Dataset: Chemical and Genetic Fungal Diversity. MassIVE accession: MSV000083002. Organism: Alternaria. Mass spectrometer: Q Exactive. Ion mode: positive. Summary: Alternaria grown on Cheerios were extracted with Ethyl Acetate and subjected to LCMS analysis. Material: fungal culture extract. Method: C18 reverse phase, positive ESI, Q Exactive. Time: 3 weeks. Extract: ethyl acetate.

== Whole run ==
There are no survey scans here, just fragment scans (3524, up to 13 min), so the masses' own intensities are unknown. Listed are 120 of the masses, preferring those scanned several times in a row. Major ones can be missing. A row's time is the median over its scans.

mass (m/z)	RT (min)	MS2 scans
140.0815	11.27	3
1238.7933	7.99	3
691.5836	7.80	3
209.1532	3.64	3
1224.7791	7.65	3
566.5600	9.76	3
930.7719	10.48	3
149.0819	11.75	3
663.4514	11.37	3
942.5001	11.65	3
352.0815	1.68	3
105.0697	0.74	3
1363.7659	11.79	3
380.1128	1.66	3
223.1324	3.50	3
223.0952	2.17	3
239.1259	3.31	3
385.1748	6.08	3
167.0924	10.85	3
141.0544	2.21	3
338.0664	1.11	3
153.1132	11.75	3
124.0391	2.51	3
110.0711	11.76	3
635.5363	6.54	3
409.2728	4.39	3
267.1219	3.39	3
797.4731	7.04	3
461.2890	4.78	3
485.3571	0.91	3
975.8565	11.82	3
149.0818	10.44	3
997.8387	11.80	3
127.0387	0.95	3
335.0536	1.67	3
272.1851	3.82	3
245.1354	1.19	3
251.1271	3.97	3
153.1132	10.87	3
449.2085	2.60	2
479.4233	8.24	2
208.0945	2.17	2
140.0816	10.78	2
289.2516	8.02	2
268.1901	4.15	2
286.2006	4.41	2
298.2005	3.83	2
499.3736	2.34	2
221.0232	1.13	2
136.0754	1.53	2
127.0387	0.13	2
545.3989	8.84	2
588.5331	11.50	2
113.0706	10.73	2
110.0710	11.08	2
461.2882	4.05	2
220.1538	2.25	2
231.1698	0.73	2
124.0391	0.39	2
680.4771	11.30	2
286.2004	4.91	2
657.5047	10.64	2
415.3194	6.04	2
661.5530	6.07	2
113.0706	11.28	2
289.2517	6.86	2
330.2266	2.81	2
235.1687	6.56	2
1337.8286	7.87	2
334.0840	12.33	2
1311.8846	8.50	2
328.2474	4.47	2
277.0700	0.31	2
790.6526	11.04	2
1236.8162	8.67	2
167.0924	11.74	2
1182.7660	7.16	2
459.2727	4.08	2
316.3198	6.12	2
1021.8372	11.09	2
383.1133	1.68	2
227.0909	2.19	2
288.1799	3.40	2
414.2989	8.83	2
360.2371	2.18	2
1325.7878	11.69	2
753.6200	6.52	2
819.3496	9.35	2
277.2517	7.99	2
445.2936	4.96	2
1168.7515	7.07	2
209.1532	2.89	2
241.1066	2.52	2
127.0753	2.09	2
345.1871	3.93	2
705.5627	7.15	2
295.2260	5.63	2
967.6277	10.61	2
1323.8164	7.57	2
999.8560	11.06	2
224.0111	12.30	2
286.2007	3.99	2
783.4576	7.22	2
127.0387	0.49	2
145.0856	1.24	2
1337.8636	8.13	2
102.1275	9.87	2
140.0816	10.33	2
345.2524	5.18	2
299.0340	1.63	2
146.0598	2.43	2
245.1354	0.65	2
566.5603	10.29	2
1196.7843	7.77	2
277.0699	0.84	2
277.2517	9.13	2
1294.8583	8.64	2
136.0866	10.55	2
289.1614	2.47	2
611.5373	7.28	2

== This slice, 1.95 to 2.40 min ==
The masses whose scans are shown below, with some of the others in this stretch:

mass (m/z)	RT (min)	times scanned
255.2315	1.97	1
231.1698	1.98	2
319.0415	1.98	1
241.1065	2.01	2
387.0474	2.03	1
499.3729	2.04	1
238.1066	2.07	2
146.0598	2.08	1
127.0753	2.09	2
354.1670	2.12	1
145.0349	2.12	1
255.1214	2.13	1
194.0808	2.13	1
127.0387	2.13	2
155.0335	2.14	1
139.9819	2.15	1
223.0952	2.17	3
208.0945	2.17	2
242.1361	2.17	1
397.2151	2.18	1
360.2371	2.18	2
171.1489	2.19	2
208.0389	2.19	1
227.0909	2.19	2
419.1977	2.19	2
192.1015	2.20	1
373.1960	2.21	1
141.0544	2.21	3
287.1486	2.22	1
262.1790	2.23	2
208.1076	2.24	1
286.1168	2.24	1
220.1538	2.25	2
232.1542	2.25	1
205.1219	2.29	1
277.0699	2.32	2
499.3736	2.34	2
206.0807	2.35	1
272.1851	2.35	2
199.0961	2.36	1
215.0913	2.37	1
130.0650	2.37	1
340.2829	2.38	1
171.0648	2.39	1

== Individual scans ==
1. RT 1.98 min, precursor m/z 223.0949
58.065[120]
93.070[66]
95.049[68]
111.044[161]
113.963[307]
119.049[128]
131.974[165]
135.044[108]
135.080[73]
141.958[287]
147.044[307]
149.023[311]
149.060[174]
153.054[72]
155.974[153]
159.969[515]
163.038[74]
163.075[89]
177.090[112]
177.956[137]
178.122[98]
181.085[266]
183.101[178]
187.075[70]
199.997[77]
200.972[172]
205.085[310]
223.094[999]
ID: Mass differences fit H2O to 205.085, 2 H2O to 187.075, C2H2O to 181.085, CH2O2 to 177.090. Small ions: 153.054 C8H9O3+, 135.080 C9H11O+, 111.044 C6H7O2+, 95.049 C6H7O+, 93.070 C7H9+, 58.065 C3H8N+. No confident formula. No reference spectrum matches.

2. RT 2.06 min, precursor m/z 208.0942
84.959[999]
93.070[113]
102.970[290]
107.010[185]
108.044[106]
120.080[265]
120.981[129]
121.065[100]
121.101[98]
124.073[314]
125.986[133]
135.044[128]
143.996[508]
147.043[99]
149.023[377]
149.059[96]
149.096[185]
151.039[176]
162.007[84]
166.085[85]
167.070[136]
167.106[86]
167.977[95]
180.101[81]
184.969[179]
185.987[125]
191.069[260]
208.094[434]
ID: Ion formula C9H15NNaO3+; adduct and structure open. This ion alone may not settle the call.

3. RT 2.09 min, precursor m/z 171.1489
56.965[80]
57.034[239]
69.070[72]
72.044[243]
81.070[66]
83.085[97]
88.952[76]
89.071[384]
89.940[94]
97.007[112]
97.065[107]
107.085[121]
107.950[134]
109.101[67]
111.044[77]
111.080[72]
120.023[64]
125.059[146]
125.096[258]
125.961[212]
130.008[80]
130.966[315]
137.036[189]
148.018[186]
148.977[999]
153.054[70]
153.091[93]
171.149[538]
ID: Tentative composition C9H19N2O+. Much of the strong signal is not assigned to this ion.

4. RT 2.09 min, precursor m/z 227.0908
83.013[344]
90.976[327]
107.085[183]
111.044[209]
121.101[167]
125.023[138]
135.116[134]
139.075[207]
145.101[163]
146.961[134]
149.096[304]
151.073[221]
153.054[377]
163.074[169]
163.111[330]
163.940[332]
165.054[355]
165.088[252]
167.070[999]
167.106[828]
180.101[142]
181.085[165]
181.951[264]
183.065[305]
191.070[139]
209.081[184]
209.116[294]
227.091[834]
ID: Likely formula C11H14O5 ([M+H]+, ion C11H15O5+). This scan alone may not settle the call. Confidence 0.89.
Annotated peaks: m/z 83.013 C4H3O2+ | m/z 107.085 C8H11+ | m/z 111.044 C6H7O2+ | m/z 125.023 C6H5O3+ | m/z 139.075 C8H11O2+ loss of C3H4O3 | m/z 149.096 C10H13O+ loss of CH2O4 | m/z 153.054 C8H9O3+ loss of C3H6O2 | m/z 163.074 C10H11O2+ loss of CH2O2 + H2O | m/z 165.054 C9H9O3+ loss of C2H6O2 | m/z 167.070 C9H11O3+ loss of C2H4O2 | m/z 181.085 C10H13O3+ loss of CH2O2 | m/z 183.065 C9H11O4+ loss of C2H4O | m/z 191.070 C11H11O3+ loss of 2 H2O | m/z 209.081 C11H13O4+ loss of H2O | m/z 227.091 C11H15O5+ precursor

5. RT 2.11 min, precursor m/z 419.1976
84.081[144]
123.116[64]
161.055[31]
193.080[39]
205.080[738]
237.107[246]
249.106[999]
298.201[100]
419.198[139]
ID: Small ions: 84.081 C5H10N+. No confident formula. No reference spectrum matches.

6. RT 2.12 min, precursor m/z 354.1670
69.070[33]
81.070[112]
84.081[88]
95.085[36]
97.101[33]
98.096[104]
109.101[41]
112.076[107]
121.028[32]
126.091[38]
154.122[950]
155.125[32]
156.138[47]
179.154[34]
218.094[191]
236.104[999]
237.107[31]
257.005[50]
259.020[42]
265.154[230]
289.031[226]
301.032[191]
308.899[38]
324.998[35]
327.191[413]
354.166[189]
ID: Likely formula C16H29NO5 ([M+K]+, ion C16H29KNO5+). This ion alone may not settle the call. Confidence 0.80.
Annotated peaks: m/z 81.070 C6H9+ | m/z 84.081 C5H10N+ | m/z 98.096 C6H12N+ | m/z 109.101 C8H13+ | m/z 112.076 C6H10NO+ | m/z 154.122 C9H16NO+ | m/z 156.138 C9H18NO+ | m/z 218.094 C11H17KNO+ | m/z 236.104 C11H19KNO2+ | m/z 354.166 C16H29KNO5+ precursor

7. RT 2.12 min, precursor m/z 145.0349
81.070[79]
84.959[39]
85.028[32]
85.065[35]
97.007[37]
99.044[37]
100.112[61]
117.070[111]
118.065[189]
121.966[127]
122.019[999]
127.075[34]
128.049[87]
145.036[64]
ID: No confident formula. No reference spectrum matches.

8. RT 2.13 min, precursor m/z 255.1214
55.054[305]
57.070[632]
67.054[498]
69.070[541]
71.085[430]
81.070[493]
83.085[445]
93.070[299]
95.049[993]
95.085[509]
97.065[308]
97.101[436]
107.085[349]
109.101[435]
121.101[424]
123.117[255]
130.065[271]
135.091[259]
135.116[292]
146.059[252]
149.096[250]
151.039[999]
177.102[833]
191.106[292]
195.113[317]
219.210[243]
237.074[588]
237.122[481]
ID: Likely formula C13H18O5 ([M+H]+, ion C13H19O5+). This scan alone may not settle the call. Confidence 0.85.
Annotated peaks: m/z 55.054 C4H7+ | m/z 57.070 C4H9+ | m/z 67.054 C5H7+ | m/z 69.070 C5H9+ | m/z 71.085 C5H11+ | m/z 81.070 C6H9+ | m/z 83.085 C6H11+ | m/z 93.070 C7H9+ | m/z 95.049 C6H7O+ | m/z 95.085 C7H11+ | m/z 97.065 C6H9O+ | m/z 97.101 C7H13+ | m/z 107.085 C8H11+ | m/z 109.101 C8H13+ | m/z 135.116 C10H15+ | m/z 149.096 C10H13O+ | m/z 151.039 C8H7O3+ | m/z 191.106 C12H15O2+ loss of CH2O2 + H2O

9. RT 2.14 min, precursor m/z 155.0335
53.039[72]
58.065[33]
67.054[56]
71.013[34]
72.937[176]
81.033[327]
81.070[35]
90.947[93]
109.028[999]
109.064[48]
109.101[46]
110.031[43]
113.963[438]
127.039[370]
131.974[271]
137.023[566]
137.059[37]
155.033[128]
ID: Likely formula C7H6O4 ([M+H]+, ion C7H7O4+). Confidence 0.89.
Annotated peaks: m/z 53.039 C4H5+ | m/z 67.054 C5H7+ loss of C2O4 | m/z 81.033 C5H5O+ loss of C2H2O3 | m/z 109.028 C6H5O2+ loss of CH2O2 | m/z 127.039 C6H7O3+ loss of CO | m/z 137.023 C7H5O3+ loss of H2O | m/z 155.033 C7H7O4+ precursor

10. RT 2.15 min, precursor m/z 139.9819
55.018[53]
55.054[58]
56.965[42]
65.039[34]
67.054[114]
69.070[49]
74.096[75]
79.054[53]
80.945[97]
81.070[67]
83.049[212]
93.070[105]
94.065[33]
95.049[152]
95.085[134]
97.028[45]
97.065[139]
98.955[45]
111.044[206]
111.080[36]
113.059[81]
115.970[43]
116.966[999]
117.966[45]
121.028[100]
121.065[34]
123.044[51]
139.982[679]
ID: No confident formula. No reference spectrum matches.

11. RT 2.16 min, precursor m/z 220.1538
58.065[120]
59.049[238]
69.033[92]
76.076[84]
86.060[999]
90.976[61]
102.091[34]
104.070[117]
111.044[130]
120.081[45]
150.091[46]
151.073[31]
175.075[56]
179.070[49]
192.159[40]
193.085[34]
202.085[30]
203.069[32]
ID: Ion formula C10H22NO4+; adduct and structure open. Confidence 1.00.
Annotated peaks: m/z 58.065 C3H8N+ | m/z 59.049 C3H7O+ | m/z 69.033 C4H5O+ | m/z 76.076 C3H10NO+ | m/z 86.060 C4H8NO+ | m/z 104.070 C4H10NO2+ | m/z 111.044 C6H7O2+ | m/z 120.081 C8H10N+ | m/z 150.091 C9H12NO+

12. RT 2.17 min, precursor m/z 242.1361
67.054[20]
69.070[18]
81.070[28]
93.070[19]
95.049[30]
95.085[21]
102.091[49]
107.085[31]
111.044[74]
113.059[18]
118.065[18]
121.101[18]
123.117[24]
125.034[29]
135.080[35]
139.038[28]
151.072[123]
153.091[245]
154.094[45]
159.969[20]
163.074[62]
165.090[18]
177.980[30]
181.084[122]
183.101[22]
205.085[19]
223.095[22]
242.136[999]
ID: Ion formula C10H21NNaO4+; adduct and structure open. This ion alone may not settle the call. Confidence 0.95.
Annotated peaks: m/z 67.054 C5H7+ | m/z 69.070 C5H9+ | m/z 81.070 C6H9+ | m/z 93.070 C7H9+ | m/z 95.049 C6H7O+ | m/z 95.085 C7H11+ | m/z 102.091 C5H12NO+ | m/z 107.085 C8H11+ | m/z 111.044 C6H7O2+ | m/z 113.059 C6H9O2+ | m/z 118.065 C8H8N+ | m/z 135.080 C9H11O+ | m/z 151.072 C7H12NaO2+ loss of C3H9NO2 | m/z 153.091 C9H13O2+ | m/z 165.090 C10H13O2+ | m/z 183.101 C10H15O3+ | m/z 242.136 C10H21NNaO4+ precursor

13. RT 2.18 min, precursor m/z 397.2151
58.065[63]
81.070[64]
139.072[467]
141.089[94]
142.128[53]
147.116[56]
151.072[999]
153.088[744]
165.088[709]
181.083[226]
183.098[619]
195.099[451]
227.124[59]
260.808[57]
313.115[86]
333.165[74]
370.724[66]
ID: Small ions: 81.070 C6H9+, 58.065 C3H8N+. No confident formula. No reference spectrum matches.

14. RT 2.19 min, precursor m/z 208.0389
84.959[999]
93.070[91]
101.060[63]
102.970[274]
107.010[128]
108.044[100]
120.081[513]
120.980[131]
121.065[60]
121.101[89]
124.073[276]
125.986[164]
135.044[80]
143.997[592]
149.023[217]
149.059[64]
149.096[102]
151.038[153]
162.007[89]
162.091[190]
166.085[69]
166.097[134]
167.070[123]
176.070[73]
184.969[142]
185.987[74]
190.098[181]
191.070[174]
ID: Likely inorganic or metal-containing ion. This scan alone may not settle the call. Confidence 0.78.

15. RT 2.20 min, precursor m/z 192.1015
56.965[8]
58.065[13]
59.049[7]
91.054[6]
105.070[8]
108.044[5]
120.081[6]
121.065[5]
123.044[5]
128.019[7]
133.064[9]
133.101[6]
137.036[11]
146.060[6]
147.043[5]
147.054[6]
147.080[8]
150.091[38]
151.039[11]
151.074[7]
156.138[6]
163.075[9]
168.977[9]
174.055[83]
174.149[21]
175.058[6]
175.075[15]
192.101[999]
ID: Ion formula C11H14NO2+; adduct and structure open. This scan alone may not settle the call.

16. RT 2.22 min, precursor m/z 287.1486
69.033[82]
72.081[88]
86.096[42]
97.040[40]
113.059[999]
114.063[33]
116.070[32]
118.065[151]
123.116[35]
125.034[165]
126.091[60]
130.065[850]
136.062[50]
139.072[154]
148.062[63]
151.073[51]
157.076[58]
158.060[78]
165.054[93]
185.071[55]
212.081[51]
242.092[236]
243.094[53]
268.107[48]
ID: Tentative composition C14H23O6+. This scan alone may not settle the call. Much of the strong signal is not assigned to this ion.

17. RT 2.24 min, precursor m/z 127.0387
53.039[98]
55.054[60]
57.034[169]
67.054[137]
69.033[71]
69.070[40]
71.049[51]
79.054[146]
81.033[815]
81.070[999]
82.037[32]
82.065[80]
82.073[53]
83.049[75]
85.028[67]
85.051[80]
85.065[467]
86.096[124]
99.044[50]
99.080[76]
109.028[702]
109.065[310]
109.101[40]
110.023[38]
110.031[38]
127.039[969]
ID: Mass differences fit H2O to 109.028, CH2O2 to 81.033. Small ions: 109.028 C6H5O2+, 99.044 C5H7O2+, 85.028 C4H5O2+, 83.049 C5H7O+, 81.033 C5H5O+, 79.054 C6H7+, 71.049 C4H7O+, 69.033 C4H5O+, 67.054 C5H7+, 57.034 C3H5O+, 55.054 C4H7+, 53.039 C4H5+. No confident formula. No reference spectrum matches.

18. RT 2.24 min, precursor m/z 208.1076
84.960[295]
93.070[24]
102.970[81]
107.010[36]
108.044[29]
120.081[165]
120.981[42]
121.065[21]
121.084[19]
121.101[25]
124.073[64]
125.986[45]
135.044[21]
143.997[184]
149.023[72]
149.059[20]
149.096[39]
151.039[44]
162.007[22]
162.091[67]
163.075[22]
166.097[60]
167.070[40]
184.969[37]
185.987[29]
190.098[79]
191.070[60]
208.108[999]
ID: Tentative composition C10H14N3O2+. This spectrum alone may not be enough to confirm it.

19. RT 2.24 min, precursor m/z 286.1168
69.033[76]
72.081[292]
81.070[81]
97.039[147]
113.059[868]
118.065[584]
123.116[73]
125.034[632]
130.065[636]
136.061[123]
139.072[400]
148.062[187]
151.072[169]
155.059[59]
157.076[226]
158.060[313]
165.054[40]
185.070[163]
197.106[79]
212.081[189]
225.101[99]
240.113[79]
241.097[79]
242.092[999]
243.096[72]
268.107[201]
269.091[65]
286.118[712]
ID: Likely formula C15H15N3O3 ([M+H]+, ion C15H16N3O3+). Confidence 0.86.
Annotated peaks: m/z 69.033 C4H5O+ | m/z 72.081 C4H10N+ | m/z 81.070 C6H9+ | m/z 97.039 C4H5N2O+ | m/z 113.059 C6H9O2+ | m/z 118.065 C8H8N+ | m/z 125.034 C5H5N2O2+ | m/z 130.065 C9H8N+ | m/z 155.059 C10H7N2+ | m/z 157.076 C10H9N2+ | m/z 158.060 C10H8NO+ | m/z 185.070 C11H9N2O+ | m/z 197.106 C13H13N2+ loss of C2H3NO3 | m/z 212.081 C12H10N3O+ loss of C3H6O2 | m/z 225.101 C14H13N2O+ loss of CH3NO2 | m/z 240.113 C14H14N3O+ loss of CH2O2 | m/z 241.097 C14H13N2O2+ loss of CH3NO | m/z 242.092 C13H12N3O2+ loss of C2H4O | m/z 268.107 C15H14N3O2+ loss of H2O | m/z 269.091 C15H13N2O3+ loss of NH3 | m/z 286.118 C15H16N3O3+ precursor
Chance of each structure: CC(O)C1NC(=O)C(=Cc2c[nH]c3ccccc23)NC1=O as [M+H]+ (in silico), p=0.11 | CC(O)C1NC(=O)C2CC3(O)c4ccccc4NC3N2C1=O as [M+H-H2O]+, p=0.05 | 3-(3-hydroxypropylamino)-4-(1H-indol-3-yl)pyrrole-2,5-dione, O=C1NC(=O)C(c2c[nH]c3ccccc23)=C1NCCCO as [M+H]+, p=0.04 | something else, p=0.80

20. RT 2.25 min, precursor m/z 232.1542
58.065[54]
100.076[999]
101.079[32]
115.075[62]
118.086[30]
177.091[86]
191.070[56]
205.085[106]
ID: Tentative composition C11H22NO4+. Confidence 0.81.
Annotated peaks: m/z 58.065 C3H8N+ | m/z 100.076 C5H10NO+ | m/z 115.075 C6H11O2+

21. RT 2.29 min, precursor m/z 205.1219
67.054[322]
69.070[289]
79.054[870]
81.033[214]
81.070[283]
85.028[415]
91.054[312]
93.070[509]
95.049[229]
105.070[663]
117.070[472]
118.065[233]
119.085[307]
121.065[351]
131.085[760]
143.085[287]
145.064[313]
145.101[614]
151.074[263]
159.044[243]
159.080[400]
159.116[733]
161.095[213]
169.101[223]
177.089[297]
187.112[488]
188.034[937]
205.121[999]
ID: Ion formula C13H17O2+; adduct and structure open. Confidence 1.00.
Annotated peaks: m/z 67.054 C5H7+ | m/z 69.070 C5H9+ | m/z 79.054 C6H7+ | m/z 81.033 C5H5O+ | m/z 81.070 C6H9+ | m/z 85.028 C4H5O2+ | m/z 91.054 C7H7+ | m/z 93.070 C7H9+ | m/z 95.049 C6H7O+ | m/z 105.070 C8H9+ | m/z 117.070 C9H9+ loss of C4H8O2 | m/z 119.085 C9H11+ loss of C4H6O2 | m/z 121.065 C8H9O+ loss of C5H8O | m/z 131.085 C10H11+ loss of C3H6O2 | m/z 143.085 C11H11+ loss of C2H6O2 | m/z 145.064 C10H9O+ loss of C3H8O | m/z 145.101 C11H13+ loss of C2H4O2 | m/z 151.074 C9H11O2+ loss of C4H6 | m/z 159.080 C11H11O+ loss of C2H6O | m/z 159.116 C12H15+ loss of CH2O2 | m/z 161.095 C11H13O+ loss of C2H4O | m/z 169.101 C13H13+ loss of 2 H2O | m/z 187.112 C13H15O+ loss of H2O | m/z 205.121 C13H17O2+ precursor

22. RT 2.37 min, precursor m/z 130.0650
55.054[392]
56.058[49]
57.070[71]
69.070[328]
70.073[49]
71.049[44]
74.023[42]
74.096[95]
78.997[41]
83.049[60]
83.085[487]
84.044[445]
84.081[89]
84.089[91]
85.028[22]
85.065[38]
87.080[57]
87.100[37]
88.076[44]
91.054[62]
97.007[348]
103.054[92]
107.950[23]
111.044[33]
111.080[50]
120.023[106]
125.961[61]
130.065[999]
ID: Ion formula C9H8N+; adduct and structure open. Possibly formed in the source.

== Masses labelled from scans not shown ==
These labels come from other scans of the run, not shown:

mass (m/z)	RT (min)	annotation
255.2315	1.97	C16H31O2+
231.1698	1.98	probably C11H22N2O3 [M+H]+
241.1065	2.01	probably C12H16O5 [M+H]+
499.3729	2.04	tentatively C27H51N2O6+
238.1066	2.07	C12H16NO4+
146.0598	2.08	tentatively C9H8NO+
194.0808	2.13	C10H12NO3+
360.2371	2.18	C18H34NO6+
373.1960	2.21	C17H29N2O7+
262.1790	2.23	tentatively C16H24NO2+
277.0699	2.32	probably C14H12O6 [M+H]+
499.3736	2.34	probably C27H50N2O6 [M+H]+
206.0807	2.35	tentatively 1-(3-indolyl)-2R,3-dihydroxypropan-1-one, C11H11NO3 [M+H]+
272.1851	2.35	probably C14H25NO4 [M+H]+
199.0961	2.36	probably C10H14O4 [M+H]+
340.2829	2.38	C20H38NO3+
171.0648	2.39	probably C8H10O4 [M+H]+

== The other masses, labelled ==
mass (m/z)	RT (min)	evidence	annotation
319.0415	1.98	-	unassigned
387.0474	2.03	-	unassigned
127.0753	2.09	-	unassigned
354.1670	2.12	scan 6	probably C16H29NO5 [M+K]+
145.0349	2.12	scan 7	unassigned
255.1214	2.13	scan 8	probably C13H18O5 [M+H]+
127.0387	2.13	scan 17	unassigned
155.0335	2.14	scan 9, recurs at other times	probably C7H6O4 [M+H]+ (perhaps background, or a peak's tail)
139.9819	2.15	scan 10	unassigned
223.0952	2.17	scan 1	unassigned
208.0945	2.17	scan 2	probably C9H15NNaO3+
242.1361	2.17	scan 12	probably C10H21NNaO4+
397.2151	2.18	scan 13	unassigned
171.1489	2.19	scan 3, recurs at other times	tentatively C9H19N2O+ (the spectrum may be mixed) (perhaps background, or a peak's tail)
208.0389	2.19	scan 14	probably an inorganic or metal-containing ion
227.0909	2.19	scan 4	probably C11H14O5 [M+H]+
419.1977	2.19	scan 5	unassigned
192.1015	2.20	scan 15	probably C11H14NO2+
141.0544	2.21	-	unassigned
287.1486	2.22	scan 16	tentatively C14H23O6+ (the spectrum may be mixed)
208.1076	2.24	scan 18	tentatively C10H14N3O2+
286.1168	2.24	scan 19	probably C15H15N3O3 [M+H]+
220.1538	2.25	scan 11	C10H22NO4+
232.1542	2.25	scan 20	tentatively C11H22NO4+
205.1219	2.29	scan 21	C13H17O2+
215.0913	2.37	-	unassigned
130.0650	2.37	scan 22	probably C9H8N+